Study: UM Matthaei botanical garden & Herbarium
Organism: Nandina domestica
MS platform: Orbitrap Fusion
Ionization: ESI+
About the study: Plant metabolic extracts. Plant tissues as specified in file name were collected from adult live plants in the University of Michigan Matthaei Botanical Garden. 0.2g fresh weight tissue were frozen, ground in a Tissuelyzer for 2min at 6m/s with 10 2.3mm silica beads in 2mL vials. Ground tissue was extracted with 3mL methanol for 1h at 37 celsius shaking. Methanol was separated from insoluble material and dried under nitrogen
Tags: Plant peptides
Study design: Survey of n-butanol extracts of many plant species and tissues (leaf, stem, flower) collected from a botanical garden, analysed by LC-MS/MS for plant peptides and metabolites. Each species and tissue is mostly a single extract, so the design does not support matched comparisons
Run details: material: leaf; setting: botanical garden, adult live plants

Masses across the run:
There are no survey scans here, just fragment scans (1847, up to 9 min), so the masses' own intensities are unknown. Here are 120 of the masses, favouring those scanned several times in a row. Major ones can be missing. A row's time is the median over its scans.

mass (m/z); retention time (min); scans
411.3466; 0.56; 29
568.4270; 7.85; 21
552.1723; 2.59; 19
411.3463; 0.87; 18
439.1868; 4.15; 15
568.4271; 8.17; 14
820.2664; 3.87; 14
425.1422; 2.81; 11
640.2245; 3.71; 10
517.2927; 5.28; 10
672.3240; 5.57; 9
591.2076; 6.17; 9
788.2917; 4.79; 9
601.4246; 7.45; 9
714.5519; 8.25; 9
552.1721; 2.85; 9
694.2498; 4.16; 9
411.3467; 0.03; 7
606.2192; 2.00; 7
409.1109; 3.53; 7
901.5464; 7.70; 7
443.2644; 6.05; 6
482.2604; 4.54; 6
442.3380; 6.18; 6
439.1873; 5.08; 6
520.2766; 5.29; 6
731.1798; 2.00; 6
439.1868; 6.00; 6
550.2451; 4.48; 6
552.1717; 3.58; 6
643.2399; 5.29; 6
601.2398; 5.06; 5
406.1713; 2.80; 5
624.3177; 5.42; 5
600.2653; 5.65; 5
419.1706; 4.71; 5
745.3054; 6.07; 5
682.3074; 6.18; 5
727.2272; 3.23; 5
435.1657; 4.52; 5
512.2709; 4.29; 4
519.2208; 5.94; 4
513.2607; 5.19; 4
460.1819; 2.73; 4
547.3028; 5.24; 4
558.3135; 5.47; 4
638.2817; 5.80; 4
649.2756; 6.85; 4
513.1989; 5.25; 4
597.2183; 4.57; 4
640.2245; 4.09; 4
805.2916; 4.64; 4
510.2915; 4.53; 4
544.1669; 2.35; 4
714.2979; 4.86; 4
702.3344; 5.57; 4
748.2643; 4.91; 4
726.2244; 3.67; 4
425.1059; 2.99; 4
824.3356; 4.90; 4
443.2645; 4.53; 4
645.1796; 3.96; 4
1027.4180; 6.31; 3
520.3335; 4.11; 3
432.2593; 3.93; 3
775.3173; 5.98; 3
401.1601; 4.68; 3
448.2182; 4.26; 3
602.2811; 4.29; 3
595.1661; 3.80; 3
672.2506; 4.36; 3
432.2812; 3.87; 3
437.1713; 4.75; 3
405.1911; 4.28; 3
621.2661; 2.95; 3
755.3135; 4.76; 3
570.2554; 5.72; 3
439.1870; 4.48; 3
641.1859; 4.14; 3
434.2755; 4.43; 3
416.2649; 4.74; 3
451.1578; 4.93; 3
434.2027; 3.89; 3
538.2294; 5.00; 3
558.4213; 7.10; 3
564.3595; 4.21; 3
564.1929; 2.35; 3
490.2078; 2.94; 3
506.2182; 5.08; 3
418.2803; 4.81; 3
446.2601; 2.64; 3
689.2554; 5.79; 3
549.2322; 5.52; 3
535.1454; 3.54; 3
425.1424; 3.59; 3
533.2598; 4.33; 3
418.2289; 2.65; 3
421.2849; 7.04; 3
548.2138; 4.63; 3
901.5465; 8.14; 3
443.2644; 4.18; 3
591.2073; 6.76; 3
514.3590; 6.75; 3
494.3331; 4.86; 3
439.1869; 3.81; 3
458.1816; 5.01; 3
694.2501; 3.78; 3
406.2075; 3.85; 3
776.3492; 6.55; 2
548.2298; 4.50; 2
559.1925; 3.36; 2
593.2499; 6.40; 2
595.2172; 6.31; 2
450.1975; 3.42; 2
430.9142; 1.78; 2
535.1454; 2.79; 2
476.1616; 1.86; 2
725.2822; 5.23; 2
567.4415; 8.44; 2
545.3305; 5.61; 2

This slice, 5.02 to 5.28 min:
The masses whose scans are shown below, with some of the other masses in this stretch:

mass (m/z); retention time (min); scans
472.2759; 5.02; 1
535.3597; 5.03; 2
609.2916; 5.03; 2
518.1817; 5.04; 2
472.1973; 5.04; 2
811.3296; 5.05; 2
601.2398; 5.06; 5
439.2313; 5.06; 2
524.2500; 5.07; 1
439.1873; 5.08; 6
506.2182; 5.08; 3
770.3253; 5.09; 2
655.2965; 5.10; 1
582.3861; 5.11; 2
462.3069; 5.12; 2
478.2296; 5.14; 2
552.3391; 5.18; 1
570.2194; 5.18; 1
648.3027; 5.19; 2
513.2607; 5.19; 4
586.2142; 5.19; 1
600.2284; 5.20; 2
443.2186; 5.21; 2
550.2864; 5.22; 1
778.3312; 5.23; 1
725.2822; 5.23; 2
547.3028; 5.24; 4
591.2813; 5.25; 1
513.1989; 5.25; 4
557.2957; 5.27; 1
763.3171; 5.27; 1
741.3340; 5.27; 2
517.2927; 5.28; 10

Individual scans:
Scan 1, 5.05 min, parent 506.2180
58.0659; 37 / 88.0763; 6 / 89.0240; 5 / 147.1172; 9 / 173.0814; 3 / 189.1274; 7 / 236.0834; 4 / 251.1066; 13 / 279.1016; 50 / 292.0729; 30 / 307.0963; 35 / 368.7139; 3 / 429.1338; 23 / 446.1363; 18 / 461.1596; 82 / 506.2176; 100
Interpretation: Tentative formulas, best first: C29H32NO7+ 0.88. The first would be C29H31NO7 as [M+H]+. If C29H32NO7+: fragments: 461.1596 C27H25O7+, 429.1338 C26H21O6+, 307.0963 C19H15O4+, 279.1016 C18H15O3+, 251.1066 C17H15O2+, 189.1274 C13H17O+, 147.1172 C11H15+, 89.0240 C3H5O3+, 88.0763 C4H10NO+, 58.0659 C3H8N+. Precursor loses C2H7N to 461.1596.

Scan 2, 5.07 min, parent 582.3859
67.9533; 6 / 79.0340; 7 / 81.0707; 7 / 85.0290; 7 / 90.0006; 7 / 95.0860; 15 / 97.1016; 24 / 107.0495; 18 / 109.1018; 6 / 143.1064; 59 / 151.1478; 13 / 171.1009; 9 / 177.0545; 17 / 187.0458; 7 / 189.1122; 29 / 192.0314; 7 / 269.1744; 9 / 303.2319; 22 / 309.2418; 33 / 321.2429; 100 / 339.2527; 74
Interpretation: Small ions: 151.1478 C11H19+, 109.1018 C8H13+, 107.0495 C7H7O+, 97.1016 C7H13+, 95.0860 C7H11+, 85.0290 C4H5O2+, 81.0707 C6H9+.

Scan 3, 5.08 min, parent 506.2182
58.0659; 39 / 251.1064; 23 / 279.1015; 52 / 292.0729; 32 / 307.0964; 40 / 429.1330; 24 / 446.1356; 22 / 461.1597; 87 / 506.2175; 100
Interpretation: Tentative formulas, best first: C29H32NO7+ 0.88. The first would be C29H31NO7 as [M+H]+. If C29H32NO7+: assigned product ions: 461.1597 C27H25O7+, 429.1330 C26H21O6+, 307.0964 C19H15O4+, 279.1015 C18H15O3+, 251.1064 C17H15O2+, 58.0659 C3H8N+. Precursor loses C2H7N to 461.1597.

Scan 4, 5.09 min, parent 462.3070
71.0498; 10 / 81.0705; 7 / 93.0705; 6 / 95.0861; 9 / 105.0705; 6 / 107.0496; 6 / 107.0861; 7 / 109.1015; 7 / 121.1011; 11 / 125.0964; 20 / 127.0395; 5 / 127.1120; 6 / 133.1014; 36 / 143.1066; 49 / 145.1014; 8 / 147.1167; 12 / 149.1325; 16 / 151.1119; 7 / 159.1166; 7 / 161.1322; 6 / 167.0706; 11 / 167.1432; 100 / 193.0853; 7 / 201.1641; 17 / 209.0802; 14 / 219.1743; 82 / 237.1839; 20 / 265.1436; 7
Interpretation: C23H44NO8+; most likely C23H40O8 as [M+NH4]+. No structure assigned.
Peak assignments:
m/z 237.1839 C15H25O2+
m/z 219.1743 C15H23O+
m/z 209.0802 C11H13O4+
m/z 201.1641 C15H21+
m/z 193.0853 C11H13O3+
m/z 167.1432 C11H19O+
m/z 167.0706 C9H11O3+
m/z 161.1322 C12H17+
m/z 159.1166 C12H15+
m/z 151.1119 C10H15O+
m/z 149.1325 C11H17+
m/z 147.1167 C11H15+
m/z 145.1014 C11H13+
m/z 143.1066 C8H15O2+
m/z 133.1014 C10H13+
m/z 127.1120 C8H15O+
m/z 127.0395 C6H7O3+
m/z 125.0964 C8H13O+
m/z 121.1011 C9H13+
m/z 109.1015 C8H13+
m/z 107.0861 C8H11+
m/z 107.0496 C7H7O+
m/z 105.0705 C8H9+
m/z 95.0861 C7H11+
m/z 93.0705 C7H9+
m/z 81.0705 C6H9+
m/z 71.0498 C4H7O+

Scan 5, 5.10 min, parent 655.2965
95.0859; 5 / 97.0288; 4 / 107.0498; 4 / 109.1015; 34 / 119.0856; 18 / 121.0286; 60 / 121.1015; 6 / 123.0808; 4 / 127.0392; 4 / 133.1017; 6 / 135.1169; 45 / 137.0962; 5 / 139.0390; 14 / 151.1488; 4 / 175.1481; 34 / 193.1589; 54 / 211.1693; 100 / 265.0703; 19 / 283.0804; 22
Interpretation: Ion formula probably C31H44N4NaO10+. This ion alone may not settle the call.
Peak assignments:
m/z 211.1693 C13H23O2+
m/z 193.1589 C13H21O+
m/z 175.1481 C13H19+
m/z 151.1488 C11H19+
m/z 139.0390 C7H7O3+
m/z 137.0962 C9H13O+
m/z 135.1169 C10H15+
m/z 133.1017 C10H13+
m/z 123.0808 C8H11O+
m/z 121.1015 C9H13+
m/z 121.0286 C7H5O2+
m/z 119.0856 C9H11+
m/z 109.1015 C8H13+
m/z 95.0859 C7H11+

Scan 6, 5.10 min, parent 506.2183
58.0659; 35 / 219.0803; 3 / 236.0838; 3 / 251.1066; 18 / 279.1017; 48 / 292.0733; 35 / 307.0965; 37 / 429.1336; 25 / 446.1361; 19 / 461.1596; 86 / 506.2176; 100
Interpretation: Tentative formulas, best first: C29H32NO7+ 0.88. The first would be C29H31NO7 as [M+H]+. If C29H32NO7+: assigned product ions: 461.1596 C27H25O7+, 429.1336 C26H21O6+, 307.0965 C19H15O4+, 279.1017 C18H15O3+, 251.1066 C17H15O2+, 58.0659 C3H8N+. Precursor loses C2H7N to 461.1596.

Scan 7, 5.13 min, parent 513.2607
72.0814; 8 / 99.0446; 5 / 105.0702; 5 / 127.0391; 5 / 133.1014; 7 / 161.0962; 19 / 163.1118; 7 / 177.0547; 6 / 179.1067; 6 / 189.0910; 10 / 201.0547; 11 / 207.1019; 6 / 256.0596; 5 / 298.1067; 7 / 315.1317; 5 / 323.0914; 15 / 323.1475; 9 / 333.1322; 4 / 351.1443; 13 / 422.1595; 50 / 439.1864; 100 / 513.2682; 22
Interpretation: Small ions: 133.1014 C10H13+, 105.0702 C8H9+, 72.0814 C4H10N+.

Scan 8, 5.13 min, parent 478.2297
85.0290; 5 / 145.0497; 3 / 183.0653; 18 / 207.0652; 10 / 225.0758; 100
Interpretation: C21H36NO11+; most likely C21H32O11 as [M+NH4]+. No structure assigned.
Peak assignments:
m/z 225.0758 C11H13O5+
m/z 207.0652 C11H11O4+
m/z 183.0653 C9H11O4+
m/z 85.0290 C4H5O2+

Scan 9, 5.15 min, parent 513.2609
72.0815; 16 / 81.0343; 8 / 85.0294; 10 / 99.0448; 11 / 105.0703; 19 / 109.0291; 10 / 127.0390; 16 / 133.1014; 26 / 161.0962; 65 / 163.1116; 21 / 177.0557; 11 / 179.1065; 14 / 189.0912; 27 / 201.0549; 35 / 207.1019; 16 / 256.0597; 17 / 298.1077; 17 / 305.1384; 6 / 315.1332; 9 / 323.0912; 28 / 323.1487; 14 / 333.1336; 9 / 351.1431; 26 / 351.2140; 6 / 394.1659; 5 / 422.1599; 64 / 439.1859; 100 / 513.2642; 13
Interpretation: Tentative formulas, best first: C28H37N2O7+ 0.34. Small ions: 133.1014 C10H13+, 109.0291 C6H5O2+, 105.0703 C8H9+, 99.0448 C5H7O2+, 85.0294 C4H5O2+, 81.0343 C5H5O+, 72.0815 C4H10N+.

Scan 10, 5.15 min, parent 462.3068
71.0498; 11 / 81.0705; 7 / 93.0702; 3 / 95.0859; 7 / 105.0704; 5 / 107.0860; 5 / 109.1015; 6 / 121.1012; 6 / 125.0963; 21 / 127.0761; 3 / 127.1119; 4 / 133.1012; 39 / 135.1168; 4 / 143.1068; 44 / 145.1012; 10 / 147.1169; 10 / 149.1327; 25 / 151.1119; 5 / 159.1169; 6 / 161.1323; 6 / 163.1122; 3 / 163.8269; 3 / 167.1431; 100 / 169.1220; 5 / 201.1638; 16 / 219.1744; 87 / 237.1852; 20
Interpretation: C23H44NO8+; most likely C23H40O8 as [M+NH4]+. No structure assigned.
Peak assignments:
m/z 237.1852 C15H25O2+
m/z 219.1744 C15H23O+
m/z 201.1638 C15H21+
m/z 169.1220 C10H17O2+
m/z 167.1431 C11H19O+
m/z 161.1323 C12H17+
m/z 159.1169 C12H15+
m/z 151.1119 C10H15O+
m/z 149.1327 C11H17+
m/z 147.1169 C11H15+
m/z 145.1012 C11H13+
m/z 143.1068 C8H15O2+
m/z 135.1168 C10H15+
m/z 133.1012 C10H13+
m/z 127.1119 C8H15O+
m/z 125.0963 C8H13O+
m/z 121.1012 C9H13+
m/z 109.1015 C8H13+
m/z 107.0860 C8H11+
m/z 105.0704 C8H9+
m/z 95.0859 C7H11+
m/z 81.0705 C6H9+
m/z 71.0498 C4H7O+

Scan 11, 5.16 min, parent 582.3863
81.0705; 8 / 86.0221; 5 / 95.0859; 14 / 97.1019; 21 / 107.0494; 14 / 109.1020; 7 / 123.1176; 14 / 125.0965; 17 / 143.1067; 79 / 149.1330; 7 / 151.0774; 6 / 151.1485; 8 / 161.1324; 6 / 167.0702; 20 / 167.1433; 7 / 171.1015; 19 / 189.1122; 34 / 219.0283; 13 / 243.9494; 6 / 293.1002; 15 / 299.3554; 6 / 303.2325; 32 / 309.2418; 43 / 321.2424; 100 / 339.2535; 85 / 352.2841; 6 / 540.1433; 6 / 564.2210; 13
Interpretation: Small ions: 167.1433 C11H19O+, 161.1324 C12H17+, 151.1485 C11H19+, 149.1330 C11H17+, 125.0965 C8H13O+, 123.1176 C9H15+, 109.1020 C8H13+, 107.0494 C7H7O+, 97.1019 C7H13+, 95.0859 C7H11+, 81.0705 C6H9+.

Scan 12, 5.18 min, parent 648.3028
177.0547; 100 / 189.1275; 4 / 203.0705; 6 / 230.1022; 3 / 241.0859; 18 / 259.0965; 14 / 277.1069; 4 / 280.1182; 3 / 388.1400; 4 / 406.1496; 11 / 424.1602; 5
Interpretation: Ion formula probably C33H46NO12+.
Peak assignments:
m/z 424.1602 C20H26NO9+
m/z 406.1496 C20H24NO8+
m/z 259.0965 C15H15O4+
m/z 241.0859 C15H13O3+
m/z 203.0705 C12H11O3+
m/z 189.1275 C13H17O+
m/z 177.0547 C10H9O3+

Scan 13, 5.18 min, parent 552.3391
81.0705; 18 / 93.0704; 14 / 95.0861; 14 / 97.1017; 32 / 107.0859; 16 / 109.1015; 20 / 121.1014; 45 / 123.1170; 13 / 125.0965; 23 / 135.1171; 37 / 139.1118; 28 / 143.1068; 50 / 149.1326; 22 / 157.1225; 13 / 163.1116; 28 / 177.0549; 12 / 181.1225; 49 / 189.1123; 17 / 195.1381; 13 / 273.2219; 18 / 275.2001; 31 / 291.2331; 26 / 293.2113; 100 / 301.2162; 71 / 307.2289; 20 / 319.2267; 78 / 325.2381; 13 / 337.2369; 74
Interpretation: Small ions: 157.1225 C9H17O2+, 149.1326 C11H17+, 143.1068 C8H15O2+, 135.1171 C10H15+, 125.0965 C8H13O+, 123.1170 C9H15+, 121.1014 C9H13+, 109.1015 C8H13+, 107.0859 C8H11+, 97.1017 C7H13+, 95.0861 C7H11+, 93.0704 C7H9+, 81.0705 C6H9+.

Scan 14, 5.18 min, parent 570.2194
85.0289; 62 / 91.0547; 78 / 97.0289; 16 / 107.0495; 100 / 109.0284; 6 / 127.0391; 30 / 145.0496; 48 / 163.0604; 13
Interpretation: Tentatively O=C(OCc1ccccc1)c1ccccc1OC1OC(COC2OC(CO)C(O)C(O)C2O)C(O)C(O)C1O or a related isomer (C26H32O13, [M+NH4]+).
Peak assignments:
m/z 163.0604 C6H11O5+
m/z 145.0496 C6H9O4+
m/z 127.0391 C6H7O3+
m/z 109.0284 C6H5O2+
m/z 107.0495 C7H7O+
m/z 97.0289 C5H5O2+
m/z 91.0547 C7H7+
m/z 85.0289 C4H5O2+
Chance of each structure for C26H32O13 [M+NH4]+:
O=C(OCc1ccccc1)c1ccccc1OC1OC(COC2OC(CO)C(O)C(O)C2O)C(O)C(O)C1O: 18%
not listed: 82%

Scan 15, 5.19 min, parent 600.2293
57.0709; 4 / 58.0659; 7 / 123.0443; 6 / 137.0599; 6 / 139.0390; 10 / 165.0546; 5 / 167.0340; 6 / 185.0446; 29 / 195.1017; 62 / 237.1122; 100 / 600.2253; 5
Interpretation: Ion formula probably C27H38NO14+. This scan alone may not settle the call.
Peak assignments:
m/z 600.2253 C27H38NO14+ (precursor)
m/z 237.1122 C13H17O4+
m/z 195.1017 C11H15O3+
m/z 185.0446 C8H9O5+
m/z 167.0340 C8H7O4+
m/z 165.0546 C9H9O3+
m/z 139.0390 C7H7O3+
m/z 137.0599 C8H9O2+
m/z 123.0443 C7H7O2+
m/z 58.0659 C3H8N+

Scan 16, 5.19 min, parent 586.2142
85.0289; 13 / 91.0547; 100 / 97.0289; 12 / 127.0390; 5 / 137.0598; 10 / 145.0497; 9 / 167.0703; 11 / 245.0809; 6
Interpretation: C26H36NO14+; most likely C26H32O14 as [M+NH4]+. No structure assigned.
Peak assignments:
m/z 245.0809 C14H13O4+
m/z 167.0703 C9H11O3+
m/z 145.0497 C6H9O4+
m/z 137.0598 C8H9O2+
m/z 127.0390 C6H7O3+
m/z 97.0289 C5H5O2+
m/z 91.0547 C7H7+
m/z 85.0289 C4H5O2+

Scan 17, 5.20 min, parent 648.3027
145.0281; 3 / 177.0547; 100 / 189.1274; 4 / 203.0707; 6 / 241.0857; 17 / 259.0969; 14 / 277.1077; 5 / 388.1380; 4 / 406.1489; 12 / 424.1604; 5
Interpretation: Ion formula probably C33H46NO12+.
Peak assignments:
m/z 424.1604 C20H26NO9+
m/z 406.1489 C20H24NO8+
m/z 388.1380 C20H22NO7+
m/z 277.1077 C15H17O5+
m/z 259.0969 C15H15O4+
m/z 241.0857 C15H13O3+
m/z 203.0707 C12H11O3+
m/z 189.1274 C13H17O+
m/z 177.0547 C10H9O3+

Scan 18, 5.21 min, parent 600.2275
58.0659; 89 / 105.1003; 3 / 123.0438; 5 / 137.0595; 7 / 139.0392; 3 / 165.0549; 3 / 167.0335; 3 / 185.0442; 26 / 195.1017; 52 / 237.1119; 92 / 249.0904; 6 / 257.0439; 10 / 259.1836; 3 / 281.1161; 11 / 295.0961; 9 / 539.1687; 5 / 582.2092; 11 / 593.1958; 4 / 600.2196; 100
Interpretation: Tentative formulas, best first: C27H38NO14+ 0.30; C31H38NO9S+ 0.17. Small ions: 58.0659 C3H8N+.

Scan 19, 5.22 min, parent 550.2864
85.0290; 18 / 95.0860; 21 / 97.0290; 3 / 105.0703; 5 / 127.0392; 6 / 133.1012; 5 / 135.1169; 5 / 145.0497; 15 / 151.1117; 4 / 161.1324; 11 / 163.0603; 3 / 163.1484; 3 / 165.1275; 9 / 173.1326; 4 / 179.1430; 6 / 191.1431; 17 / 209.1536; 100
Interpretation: C25H44NO12+; most likely C25H40O12 as [M+NH4]+. No structure assigned.
Peak assignments:
m/z 209.1536 C13H21O2+
m/z 191.1431 C13H19O+
m/z 179.1430 C12H19O+
m/z 165.1275 C11H17O+
m/z 161.1324 C12H17+
m/z 145.0497 C6H9O4+
m/z 135.1169 C10H15+
m/z 133.1012 C10H13+
m/z 127.0392 C6H7O3+
m/z 105.0703 C8H9+
m/z 95.0860 C7H11+
m/z 85.0290 C4H5O2+

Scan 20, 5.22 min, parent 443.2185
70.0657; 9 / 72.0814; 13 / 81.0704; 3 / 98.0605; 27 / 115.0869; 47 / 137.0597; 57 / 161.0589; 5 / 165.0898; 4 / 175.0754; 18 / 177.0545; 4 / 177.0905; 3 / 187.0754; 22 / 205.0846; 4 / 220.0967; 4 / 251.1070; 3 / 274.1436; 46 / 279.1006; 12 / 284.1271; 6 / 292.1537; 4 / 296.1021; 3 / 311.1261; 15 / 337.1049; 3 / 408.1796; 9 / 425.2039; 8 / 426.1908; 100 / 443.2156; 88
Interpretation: Composition C24H31N2O6+; not identified further.
Peak assignments:
m/z 443.2156 C24H31N2O6+ (precursor)
m/z 426.1908 C24H28NO6+ loss of NH3
m/z 408.1796 C24H26NO5+ loss of H2O + NH3
m/z 284.1271 C17H18NO3+ loss of C7H13NO3
m/z 279.1006 C18H15O3+ loss of C6H16N2O3
m/z 274.1436 C16H20NO3+ loss of C8H11NO3
m/z 187.0754 C12H11O2+
m/z 175.0754 C11H11O2+
m/z 161.0589 C10H9O2+
m/z 137.0597 C8H9O2+
m/z 115.0869 C5H11N2O+
m/z 98.0605 C5H8NO+
m/z 72.0814 C4H10N+
m/z 70.0657 C4H8N+

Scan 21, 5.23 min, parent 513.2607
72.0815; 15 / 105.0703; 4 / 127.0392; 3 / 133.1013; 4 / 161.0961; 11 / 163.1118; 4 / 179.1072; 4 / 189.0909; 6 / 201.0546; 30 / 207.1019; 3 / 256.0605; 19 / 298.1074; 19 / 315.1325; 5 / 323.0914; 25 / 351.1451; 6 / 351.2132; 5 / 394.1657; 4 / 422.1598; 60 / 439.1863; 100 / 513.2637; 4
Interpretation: Tentative formulas, best first: C28H37N2O7+ 0.31. Small ions: 72.0815 C4H10N+.

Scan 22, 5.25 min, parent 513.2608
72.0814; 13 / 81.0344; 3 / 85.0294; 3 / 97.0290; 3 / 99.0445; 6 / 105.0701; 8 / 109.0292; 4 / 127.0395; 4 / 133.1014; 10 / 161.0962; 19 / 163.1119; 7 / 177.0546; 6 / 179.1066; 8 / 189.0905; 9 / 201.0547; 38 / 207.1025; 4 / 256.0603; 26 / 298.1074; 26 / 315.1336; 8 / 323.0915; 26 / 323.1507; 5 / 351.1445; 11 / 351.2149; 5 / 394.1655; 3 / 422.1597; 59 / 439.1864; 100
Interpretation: Tentative formulas, best first: C28H37N2O7+ 0.32. Small ions: 133.1014 C10H13+, 105.0701 C8H9+, 99.0445 C5H7O2+, 72.0814 C4H10N+.

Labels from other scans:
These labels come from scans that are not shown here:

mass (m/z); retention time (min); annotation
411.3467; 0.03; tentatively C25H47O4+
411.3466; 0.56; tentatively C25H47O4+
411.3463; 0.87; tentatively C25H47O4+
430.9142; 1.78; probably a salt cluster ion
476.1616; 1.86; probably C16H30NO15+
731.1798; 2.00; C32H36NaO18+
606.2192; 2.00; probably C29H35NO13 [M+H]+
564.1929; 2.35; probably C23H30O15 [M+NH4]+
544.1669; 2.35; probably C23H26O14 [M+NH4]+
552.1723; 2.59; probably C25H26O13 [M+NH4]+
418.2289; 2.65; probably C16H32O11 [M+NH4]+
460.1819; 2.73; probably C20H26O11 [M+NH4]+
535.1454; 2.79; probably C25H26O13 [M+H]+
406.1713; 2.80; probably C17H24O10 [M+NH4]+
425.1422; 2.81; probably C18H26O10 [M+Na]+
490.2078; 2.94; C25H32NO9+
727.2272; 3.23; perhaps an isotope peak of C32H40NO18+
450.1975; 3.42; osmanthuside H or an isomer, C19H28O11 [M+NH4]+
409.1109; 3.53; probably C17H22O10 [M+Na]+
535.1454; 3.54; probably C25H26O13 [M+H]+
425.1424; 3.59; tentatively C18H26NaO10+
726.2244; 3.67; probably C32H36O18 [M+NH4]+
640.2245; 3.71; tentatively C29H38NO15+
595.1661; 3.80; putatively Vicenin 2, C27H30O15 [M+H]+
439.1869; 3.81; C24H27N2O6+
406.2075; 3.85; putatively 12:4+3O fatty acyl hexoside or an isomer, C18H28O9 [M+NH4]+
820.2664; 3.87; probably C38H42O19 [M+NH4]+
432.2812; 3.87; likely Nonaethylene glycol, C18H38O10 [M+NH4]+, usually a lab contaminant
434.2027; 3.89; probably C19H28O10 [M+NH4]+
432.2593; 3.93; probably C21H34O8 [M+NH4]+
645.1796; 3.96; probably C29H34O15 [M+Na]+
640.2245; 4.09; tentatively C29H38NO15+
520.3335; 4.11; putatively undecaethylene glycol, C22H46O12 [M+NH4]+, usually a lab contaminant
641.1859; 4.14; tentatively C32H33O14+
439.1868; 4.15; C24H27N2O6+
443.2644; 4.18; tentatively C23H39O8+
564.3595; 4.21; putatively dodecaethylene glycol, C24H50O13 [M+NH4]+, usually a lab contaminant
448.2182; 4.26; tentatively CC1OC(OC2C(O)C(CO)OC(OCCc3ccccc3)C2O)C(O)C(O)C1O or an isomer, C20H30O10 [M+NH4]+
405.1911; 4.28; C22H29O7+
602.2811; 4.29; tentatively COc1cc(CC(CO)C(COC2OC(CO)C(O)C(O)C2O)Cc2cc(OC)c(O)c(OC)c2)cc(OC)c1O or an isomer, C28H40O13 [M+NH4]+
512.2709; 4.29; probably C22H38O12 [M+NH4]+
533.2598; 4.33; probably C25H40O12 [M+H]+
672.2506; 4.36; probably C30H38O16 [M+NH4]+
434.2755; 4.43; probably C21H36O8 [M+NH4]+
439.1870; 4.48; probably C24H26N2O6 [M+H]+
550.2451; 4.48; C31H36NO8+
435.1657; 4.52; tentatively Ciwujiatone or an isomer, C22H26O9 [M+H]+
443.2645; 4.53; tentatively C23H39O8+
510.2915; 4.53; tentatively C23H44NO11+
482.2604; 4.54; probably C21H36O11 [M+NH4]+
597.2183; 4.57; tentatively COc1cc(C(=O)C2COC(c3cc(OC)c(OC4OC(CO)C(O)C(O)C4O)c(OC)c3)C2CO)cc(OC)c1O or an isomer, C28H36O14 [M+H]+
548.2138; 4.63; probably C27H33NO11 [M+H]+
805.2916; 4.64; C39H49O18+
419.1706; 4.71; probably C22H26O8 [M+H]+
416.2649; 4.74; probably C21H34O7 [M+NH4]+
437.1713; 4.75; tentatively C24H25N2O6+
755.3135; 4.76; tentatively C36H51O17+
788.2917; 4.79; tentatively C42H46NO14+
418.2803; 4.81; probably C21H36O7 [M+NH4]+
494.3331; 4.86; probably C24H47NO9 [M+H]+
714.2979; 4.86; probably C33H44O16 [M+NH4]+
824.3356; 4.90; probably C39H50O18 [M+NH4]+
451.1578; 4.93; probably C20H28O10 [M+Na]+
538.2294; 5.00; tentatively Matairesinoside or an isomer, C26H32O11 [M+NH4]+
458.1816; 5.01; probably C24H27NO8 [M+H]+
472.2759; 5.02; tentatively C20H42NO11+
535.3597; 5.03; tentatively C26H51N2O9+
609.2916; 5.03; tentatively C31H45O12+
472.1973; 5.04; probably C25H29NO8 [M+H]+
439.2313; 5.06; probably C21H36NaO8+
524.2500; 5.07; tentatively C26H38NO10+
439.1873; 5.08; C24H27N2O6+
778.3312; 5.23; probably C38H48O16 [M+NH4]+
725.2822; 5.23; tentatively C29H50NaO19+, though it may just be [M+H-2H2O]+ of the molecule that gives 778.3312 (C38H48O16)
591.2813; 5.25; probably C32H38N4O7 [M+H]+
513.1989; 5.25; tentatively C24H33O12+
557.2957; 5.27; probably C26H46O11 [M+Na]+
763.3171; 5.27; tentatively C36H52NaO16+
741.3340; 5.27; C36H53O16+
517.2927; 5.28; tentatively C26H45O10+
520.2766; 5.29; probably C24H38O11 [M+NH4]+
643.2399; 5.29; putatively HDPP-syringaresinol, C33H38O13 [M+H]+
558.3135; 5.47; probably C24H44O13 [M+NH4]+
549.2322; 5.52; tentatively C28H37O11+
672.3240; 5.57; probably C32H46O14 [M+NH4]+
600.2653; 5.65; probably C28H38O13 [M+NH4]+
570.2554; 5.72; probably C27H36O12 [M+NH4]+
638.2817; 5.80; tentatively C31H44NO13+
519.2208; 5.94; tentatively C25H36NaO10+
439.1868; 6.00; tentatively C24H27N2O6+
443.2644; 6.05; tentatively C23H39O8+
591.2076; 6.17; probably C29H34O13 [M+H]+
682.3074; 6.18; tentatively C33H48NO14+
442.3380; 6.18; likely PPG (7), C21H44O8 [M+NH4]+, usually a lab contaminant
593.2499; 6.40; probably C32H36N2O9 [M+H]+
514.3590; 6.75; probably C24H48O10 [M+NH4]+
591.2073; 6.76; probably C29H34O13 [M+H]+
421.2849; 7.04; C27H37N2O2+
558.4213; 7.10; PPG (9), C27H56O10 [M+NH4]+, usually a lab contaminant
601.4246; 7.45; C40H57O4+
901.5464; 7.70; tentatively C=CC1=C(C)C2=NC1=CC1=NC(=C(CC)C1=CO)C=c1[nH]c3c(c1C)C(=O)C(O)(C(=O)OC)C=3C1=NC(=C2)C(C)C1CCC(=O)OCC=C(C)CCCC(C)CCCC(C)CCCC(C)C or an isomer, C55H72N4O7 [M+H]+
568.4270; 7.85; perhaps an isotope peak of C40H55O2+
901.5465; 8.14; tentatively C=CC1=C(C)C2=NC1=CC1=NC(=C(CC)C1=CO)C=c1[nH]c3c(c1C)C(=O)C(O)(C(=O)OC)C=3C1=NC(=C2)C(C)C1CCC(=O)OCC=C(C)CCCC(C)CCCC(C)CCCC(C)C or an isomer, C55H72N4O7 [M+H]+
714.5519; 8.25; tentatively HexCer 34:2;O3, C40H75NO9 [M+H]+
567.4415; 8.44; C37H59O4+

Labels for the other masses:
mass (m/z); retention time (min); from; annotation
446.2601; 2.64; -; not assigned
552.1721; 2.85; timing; probably [M+NH4]+ of the molecule that gives 535.1454 (C25H26O13)
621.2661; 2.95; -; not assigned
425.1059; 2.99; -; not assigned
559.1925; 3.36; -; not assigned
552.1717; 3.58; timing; probably [M+NH4]+ of the molecule that gives 535.1454 (C25H26O13)
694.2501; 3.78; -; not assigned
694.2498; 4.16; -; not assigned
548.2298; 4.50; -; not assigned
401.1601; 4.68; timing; probably [M+H-H2O]+ of the molecule that gives 419.1706 (C22H26O8)
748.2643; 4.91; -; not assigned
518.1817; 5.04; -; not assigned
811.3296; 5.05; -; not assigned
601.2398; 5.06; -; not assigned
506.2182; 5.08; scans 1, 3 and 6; not assigned
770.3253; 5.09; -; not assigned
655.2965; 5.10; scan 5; tentatively C31H44N4NaO10+
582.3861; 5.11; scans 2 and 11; not assigned
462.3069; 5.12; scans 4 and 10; probably C23H40O8 [M+NH4]+
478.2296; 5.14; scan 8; probably C21H32O11 [M+NH4]+
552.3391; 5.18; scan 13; not assigned
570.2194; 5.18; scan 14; tentatively O=C(OCc1ccccc1)c1ccccc1OC1OC(COC2OC(CO)C(O)C(O)C2O)C(O)C(O)C1O or an isomer, C26H32O13 [M+NH4]+
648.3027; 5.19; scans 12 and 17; tentatively C33H46NO12+
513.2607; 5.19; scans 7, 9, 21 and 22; not assigned
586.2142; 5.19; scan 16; probably C26H32O14 [M+NH4]+
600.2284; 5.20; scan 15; tentatively C27H38NO14+
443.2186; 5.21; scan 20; C24H31N2O6+
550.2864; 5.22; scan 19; probably C25H40O12 [M+NH4]+
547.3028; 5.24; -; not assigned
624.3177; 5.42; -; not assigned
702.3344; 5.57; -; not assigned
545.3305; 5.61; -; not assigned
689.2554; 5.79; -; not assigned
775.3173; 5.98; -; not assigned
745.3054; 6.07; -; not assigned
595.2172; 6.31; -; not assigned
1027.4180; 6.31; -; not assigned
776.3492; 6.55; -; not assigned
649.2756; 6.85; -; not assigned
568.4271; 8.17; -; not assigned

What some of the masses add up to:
- At 2.79 min, 2 masses probably come from one molecule, C25H26O13: 535.1454 [M+H]+ and 552.1721 [M+NH4]+.
- At 3.54 min, 2 masses probably come from one molecule, C25H26O13: 535.1454 [M+H]+ and 552.1717 [M+NH4]+.
- At 4.71 min, 2 masses probably come from one molecule, C22H26O8: 419.1706 [M+H]+ and 401.1601 [M+H-H2O]+.